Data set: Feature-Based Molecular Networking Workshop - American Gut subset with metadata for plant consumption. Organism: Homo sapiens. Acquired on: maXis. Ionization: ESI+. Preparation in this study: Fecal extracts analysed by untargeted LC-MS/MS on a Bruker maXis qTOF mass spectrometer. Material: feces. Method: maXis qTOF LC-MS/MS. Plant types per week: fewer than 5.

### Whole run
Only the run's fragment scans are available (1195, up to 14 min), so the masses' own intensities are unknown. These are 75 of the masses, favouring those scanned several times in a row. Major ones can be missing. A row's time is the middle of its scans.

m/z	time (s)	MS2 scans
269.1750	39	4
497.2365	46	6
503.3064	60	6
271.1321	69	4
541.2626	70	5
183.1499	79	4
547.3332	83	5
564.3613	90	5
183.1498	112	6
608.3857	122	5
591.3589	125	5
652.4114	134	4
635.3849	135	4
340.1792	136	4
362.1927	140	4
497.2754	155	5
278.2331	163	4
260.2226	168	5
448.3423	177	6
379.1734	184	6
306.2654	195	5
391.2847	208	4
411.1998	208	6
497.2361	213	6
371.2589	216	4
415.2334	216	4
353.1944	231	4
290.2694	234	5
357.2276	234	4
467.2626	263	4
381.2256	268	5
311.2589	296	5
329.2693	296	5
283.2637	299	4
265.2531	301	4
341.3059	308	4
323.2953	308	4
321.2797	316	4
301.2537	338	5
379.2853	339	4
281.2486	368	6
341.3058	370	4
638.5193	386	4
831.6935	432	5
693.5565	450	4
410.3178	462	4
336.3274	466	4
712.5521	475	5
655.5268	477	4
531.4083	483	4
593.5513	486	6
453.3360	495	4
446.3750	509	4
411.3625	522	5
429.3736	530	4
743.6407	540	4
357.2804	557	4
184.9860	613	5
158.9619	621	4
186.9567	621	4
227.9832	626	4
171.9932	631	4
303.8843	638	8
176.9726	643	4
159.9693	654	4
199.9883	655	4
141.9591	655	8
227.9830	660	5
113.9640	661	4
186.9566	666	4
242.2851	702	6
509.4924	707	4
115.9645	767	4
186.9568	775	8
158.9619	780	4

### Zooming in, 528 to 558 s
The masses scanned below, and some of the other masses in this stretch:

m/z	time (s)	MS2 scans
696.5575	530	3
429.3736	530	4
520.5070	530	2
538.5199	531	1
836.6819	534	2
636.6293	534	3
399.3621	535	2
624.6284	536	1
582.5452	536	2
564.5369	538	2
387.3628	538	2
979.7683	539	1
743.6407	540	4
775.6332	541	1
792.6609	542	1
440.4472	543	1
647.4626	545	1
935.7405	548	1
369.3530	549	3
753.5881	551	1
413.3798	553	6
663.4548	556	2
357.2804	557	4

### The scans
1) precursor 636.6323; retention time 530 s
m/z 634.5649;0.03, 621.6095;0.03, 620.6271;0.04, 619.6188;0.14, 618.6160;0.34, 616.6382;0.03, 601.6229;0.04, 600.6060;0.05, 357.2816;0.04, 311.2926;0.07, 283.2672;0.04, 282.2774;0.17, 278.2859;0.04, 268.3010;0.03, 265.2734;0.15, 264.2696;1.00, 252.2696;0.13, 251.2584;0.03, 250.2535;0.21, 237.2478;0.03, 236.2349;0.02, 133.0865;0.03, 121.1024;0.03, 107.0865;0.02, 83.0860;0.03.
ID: Cer 18:1;O2/23:0, C41H81NO3, [M+H]+; ceramide by its class-specific fragments.
Peak assignments: 250.2535 C17H32N+; 252.2696 C17H34N+; 264.2696 C18H34N+; 278.2859 C19H36N+; 600.6060 C41H78NO+ loss of 2 H2O; 618.6160 C41H80NO2+ loss of H2O

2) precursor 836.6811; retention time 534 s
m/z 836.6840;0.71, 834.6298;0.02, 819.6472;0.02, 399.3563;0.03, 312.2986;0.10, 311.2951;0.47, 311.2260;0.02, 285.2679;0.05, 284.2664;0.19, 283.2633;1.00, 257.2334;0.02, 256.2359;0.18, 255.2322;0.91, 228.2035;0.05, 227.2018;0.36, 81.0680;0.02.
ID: [M+NH4]+ of C46H90O11; a weak lead is CCCCCCCCCCCCCCCCCC(=O)OCCOCCOCCOCCOCCOCCOCCOCCOC(=O)CCCCCCCCCCC or something close to it.
Peak assignments: 227.2018 C14H27O2+; 255.2322 C16H31O2+; 283.2633 C18H35O2+; 311.2951 C20H39O2+; 836.6840 C46H94NO11+ precursor

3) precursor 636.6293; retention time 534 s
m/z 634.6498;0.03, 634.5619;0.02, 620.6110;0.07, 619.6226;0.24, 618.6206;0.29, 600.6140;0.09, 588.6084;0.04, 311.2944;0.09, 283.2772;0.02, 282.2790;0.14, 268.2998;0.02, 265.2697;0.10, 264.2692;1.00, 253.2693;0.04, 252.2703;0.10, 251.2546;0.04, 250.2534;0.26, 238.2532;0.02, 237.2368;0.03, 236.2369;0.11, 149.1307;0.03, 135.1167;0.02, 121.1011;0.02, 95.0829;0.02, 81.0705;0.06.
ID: Lipid: Cer 18:1;O2/23:0 (C41H81NO3, [M+H]+). Double-bond positions are not determined.
Peak assignments: 81.0705 C6H9+; 236.2369 C16H30N+; 250.2534 C17H32N+; 252.2703 C17H34N+; 264.2692 C18H34N+; 282.2790 C18H36NO+; 311.2944 C20H39O2+; 588.6084 C40H78NO+ loss of CH4O2; 618.6206 C41H80NO2+ loss of H2O

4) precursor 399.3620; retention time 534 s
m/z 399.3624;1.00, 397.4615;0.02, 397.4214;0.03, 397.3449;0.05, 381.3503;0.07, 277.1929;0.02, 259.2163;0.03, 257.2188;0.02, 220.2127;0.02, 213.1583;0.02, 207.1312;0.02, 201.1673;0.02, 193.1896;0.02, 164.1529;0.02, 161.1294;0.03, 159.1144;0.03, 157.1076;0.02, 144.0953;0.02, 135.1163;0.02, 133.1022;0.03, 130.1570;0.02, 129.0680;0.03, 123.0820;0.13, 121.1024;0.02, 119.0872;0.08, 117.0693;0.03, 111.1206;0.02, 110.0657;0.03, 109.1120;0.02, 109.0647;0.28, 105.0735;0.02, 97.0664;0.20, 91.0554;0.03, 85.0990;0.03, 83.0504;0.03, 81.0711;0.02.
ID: Ion C28H47O+, likely [M+H]+ of C28H46O; structure open. Likely class: Steroids and steroid derivatives.
Peak assignments: 81.0711 C6H9+; 83.0504 C5H7O+; 91.0554 C7H7+; 109.0647 C7H9O+; 117.0693 C9H9+; 121.1024 C9H13+; 123.0820 C8H11O+; 133.1022 C10H13+; 135.1163 C10H15+; 381.3503 C28H45+ loss of H2O; 399.3624 C28H47O+ precursor
Ranked candidates for C28H46O [M+H]+: CCC(C)CCCC(C)C1CCC2C3CCC4=CC(=O)CCC4(C)C3CCC12C, p=0.31; campest-4-en-3-one, CC(C)C(C)CCC(C)C1CCC2C3CCC4=CC(=O)CCC4(C)C3CCC12C, p=0.13; CC(C)CCCC(C)C1CCC2C3C(C)CC4=CC(=O)CCC4(C)C3CCC12C, p=0.08; CCC(CCCC1CCC2C3CCC4=CC(=O)CCC4(C)C3CCC12C)C(C)C, p=0.06; CCC(CCCC(C)C)C1CCC2C3CCC4=CC(=O)CCC4(C)C3CCC12C, p=0.05; not listed, p=0.37

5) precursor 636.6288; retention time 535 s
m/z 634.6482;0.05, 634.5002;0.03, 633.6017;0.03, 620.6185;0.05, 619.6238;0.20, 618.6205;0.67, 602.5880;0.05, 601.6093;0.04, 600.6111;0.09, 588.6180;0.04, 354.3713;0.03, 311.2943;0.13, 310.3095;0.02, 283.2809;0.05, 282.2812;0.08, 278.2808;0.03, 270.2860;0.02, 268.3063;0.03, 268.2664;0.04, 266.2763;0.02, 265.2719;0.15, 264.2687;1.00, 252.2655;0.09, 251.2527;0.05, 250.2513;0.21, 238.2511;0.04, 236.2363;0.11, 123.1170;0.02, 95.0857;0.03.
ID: Fragments are those of a ceramide. Mass fits Cer 18:1;O2/23:0, C41H81NO3, as [M+H]+.
Peak assignments: 236.2363 C16H30N+; 264.2687 C18H34N+; 282.2812 C18H36NO+; 311.2943 C20H39O2+; 600.6111 C41H78NO+ loss of 2 H2O; 602.5880 C40H76NO2+; 618.6205 C41H80NO2+ loss of H2O

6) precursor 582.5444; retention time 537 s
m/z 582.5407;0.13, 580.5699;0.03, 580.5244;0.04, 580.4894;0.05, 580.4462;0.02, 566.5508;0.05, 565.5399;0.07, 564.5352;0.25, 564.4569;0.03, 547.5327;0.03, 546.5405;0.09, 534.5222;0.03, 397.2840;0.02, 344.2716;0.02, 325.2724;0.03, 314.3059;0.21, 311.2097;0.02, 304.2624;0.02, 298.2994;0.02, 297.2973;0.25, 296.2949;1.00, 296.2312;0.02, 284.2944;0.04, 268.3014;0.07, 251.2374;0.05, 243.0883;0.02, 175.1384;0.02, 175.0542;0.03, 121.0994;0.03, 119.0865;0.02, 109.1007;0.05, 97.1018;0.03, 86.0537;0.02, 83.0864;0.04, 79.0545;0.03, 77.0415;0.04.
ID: Ion C36H72NO4+; neutral C36H71NO4, RDBE 2; structure open.
Peak assignments: 109.1007 C8H13+; 251.2374 C17H31O+; 268.3014 C18H38N+; 284.2944 C18H38NO+; 296.2949 C19H38NO+; 314.3059 C19H40NO2+; 564.5352 C36H70NO3+ loss of H2O; 582.5407 C36H72NO4+ precursor

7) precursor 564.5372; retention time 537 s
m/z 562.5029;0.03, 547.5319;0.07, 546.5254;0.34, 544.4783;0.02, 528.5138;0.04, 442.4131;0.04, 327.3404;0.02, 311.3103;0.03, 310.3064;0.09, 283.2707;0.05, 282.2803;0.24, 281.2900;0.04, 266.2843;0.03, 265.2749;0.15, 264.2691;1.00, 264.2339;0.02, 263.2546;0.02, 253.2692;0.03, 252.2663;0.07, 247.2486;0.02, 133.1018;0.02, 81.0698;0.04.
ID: [M+H]+ of Cer 18:1;O2/18:1, C36H69NO3 (rule-based lipid annotation).
Peak assignments: 264.2691 C18H34N+; 282.2803 C18H36NO+; 546.5254 C36H68NO2+ loss of H2O

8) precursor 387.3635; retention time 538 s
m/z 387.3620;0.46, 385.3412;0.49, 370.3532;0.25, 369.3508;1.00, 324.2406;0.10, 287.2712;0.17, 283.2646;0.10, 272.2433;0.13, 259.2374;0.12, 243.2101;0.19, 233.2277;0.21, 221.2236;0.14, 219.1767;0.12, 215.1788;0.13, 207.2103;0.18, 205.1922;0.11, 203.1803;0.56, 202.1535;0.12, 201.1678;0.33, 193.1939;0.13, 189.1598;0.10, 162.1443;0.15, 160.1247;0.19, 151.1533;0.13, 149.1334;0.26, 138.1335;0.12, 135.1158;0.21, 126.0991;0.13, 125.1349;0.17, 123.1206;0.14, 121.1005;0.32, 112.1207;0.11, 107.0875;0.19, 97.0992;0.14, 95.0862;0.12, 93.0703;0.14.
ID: Composition C27H47O+; not identified further.

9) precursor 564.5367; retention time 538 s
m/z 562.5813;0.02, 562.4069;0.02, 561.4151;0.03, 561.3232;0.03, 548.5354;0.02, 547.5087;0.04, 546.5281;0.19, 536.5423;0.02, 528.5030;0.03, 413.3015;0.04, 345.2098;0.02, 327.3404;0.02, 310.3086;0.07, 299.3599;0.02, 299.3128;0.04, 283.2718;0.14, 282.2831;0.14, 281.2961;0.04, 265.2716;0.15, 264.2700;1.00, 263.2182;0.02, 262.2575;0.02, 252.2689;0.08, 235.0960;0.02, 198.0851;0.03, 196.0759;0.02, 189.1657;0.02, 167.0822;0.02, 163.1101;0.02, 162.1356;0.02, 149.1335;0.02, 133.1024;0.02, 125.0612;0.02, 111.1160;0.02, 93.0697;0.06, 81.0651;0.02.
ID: Likely the lipid Cer 36:2;O2 (C36H69NO3, [M+H]+).
Peak assignments: 93.0697 C7H9+; 252.2689 C17H34N+; 264.2700 C18H34N+; 546.5281 C36H68NO2+ loss of H2O

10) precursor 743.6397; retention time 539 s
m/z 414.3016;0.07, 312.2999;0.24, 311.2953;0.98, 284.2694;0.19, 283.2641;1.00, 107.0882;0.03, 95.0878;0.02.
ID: Ion formula probably C44H87O8+.
Peak assignments: 283.2641 C18H35O2+; 311.2953 C20H39O2+
Ranked candidates for C44H86O8 [M+H]+: CCCCCCCCCCCCCCCCCC(=O)OCCOCCOCCOCCOCCOC(=O)CCCCCCCCCCCCCCC, p=0.45; not listed, p=0.55

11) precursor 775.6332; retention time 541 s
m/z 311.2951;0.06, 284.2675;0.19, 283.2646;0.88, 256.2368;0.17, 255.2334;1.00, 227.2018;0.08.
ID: Ion formula probably C44H87O10+. This ion alone may not settle the call.
Peak assignments: 227.2018 C14H27O2+; 255.2334 C16H31O2+; 283.2646 C18H35O2+; 311.2951 C20H39O2+

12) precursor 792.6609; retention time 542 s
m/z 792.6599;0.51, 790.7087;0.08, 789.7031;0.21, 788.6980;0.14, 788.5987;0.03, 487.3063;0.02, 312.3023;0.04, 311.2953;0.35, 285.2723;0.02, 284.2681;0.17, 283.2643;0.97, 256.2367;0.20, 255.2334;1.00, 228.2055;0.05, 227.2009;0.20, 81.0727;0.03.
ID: [M+NH4]+ of C44H86O10; a weak lead is CCCCCCCCCCCCCCCCCC(=O)OCCOCCOCCOCCOCCOCCOCCOC(=O)CCCCCCCCCCC or something close to it.
Peak assignments: 227.2009 C14H27O2+; 255.2334 C16H31O2+; 283.2643 C18H35O2+; 311.2953 C20H39O2+; 792.6599 C44H90NO10+ precursor

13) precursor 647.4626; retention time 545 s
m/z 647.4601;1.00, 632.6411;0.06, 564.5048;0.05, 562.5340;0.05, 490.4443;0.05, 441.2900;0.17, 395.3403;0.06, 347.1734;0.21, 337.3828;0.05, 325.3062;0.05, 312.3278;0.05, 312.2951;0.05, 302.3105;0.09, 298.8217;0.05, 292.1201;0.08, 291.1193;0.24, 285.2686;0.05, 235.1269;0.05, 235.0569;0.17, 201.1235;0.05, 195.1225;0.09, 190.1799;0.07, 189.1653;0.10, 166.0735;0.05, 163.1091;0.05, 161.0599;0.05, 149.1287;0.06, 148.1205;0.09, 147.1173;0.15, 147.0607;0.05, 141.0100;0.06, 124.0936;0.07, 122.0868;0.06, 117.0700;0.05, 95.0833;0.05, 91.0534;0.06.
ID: Low-mass fragments fit 147.1173 C11H15+, 117.0700 C9H9+.

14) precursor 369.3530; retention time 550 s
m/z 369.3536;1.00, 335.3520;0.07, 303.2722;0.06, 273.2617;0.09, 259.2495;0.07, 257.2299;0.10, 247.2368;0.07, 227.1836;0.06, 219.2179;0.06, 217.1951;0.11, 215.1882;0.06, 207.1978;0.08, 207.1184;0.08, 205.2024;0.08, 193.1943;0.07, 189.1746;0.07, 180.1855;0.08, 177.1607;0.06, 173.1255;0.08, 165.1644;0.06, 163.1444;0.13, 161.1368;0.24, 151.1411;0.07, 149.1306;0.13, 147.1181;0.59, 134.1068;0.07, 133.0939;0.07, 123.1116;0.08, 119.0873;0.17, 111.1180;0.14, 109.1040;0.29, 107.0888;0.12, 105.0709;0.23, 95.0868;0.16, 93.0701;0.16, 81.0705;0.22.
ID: Composition C27H45+; not identified further.

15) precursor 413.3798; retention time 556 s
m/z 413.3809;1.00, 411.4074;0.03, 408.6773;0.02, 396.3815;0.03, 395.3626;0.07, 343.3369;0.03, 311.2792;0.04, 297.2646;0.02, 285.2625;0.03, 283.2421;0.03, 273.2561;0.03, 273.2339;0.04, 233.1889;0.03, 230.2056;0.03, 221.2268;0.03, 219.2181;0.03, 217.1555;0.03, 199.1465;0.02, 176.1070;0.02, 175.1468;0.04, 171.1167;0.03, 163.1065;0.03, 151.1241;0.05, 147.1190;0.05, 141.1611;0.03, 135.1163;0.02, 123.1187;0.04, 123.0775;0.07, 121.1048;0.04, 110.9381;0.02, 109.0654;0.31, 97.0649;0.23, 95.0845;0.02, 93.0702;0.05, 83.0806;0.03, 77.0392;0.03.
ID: Ion formula probably C29H49O+. Likely class: Steroids and steroid derivatives.
Peak assignments: 77.0392 C6H5+; 93.0702 C7H9+; 97.0649 C6H9O+; 109.0654 C7H9O+; 135.1163 C10H15+; 171.1167 C13H15+; 221.2268 C16H29+ loss of C13H20O; 233.1889 C16H25O+ loss of C13H24; 283.2421 C21H31+ loss of C8H18O; 343.3369 C25H43+ loss of C4H6O; 413.3809 C29H49O+ precursor
Ranked candidates for C29H48O [M+H]+: CCC1CC2=CC(=O)CCC2(C)C2CCC3(C)C(C(C)CCCC(C)C)CCC3C12, p=0.07; CC(C)C(C)CCC(C)C1CCC2C3C(C)CC4=CC(=O)CCC4(C)C3CCC12C, p=0.05; not listed, p=0.88

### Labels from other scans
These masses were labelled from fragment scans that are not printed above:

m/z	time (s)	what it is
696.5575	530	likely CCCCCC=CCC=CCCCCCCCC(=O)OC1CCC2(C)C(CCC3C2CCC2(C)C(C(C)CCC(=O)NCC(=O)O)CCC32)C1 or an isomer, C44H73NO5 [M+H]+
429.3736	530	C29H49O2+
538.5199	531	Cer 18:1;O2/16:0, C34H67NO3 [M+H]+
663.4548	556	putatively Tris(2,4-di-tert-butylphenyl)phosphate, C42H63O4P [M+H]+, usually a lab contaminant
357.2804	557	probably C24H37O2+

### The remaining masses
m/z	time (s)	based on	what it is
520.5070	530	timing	probably [M+H-H2O]+ of the molecule that gives 538.5199 (Cer 18:1;O2/16:0)
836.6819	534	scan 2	tentatively CCCCCCCCCCCCCCCCCC(=O)OCCOCCOCCOCCOCCOCCOCCOCCOC(=O)CCCCCCCCCCC or an isomer, C46H90O11 [M+NH4]+, usually a lab contaminant
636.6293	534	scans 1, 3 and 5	Cer 18:1;O2/23:0, C41H81NO3 [M+H]+
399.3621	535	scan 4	probably C28H46O [M+H]+
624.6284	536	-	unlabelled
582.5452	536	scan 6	C36H72NO4+
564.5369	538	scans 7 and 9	Cer 18:1;O2/18:1, C36H69NO3 [M+H]+
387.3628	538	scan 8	probably C27H47O+
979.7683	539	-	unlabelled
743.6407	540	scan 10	tentatively C44H87O8+
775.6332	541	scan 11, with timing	probably [M+H]+ of the molecule that gives 792.6609 (C44H86O10), usually a lab contaminant
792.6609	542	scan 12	tentatively CCCCCCCCCCCCCCCCCC(=O)OCCOCCOCCOCCOCCOCCOCCOC(=O)CCCCCCCCCCC or an isomer, C44H86O10 [M+NH4]+, usually a lab contaminant
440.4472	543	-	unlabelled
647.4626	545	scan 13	unlabelled
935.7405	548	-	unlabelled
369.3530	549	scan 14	probably C27H45+
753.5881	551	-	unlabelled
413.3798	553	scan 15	tentatively C29H49O+

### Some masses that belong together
- At 531 s, 2 masses probably come from one molecule, Cer 18:1;O2/16:0 (C34H67NO3): 538.5199 [M+H]+ and 520.5070 [M+H-H2O]+.
- At 542 s, 2 masses probably come from one molecule, tentatively CCCCCCCCCCCCCCCCCC(=O)OCCOCCOCCOCCOCCOCCOCCOC(=O)CCCCCCCCCCC or an isomer (C44H86O10), usually a lab contaminant: 792.6609 [M+NH4]+ and 775.6332 [M+H]+.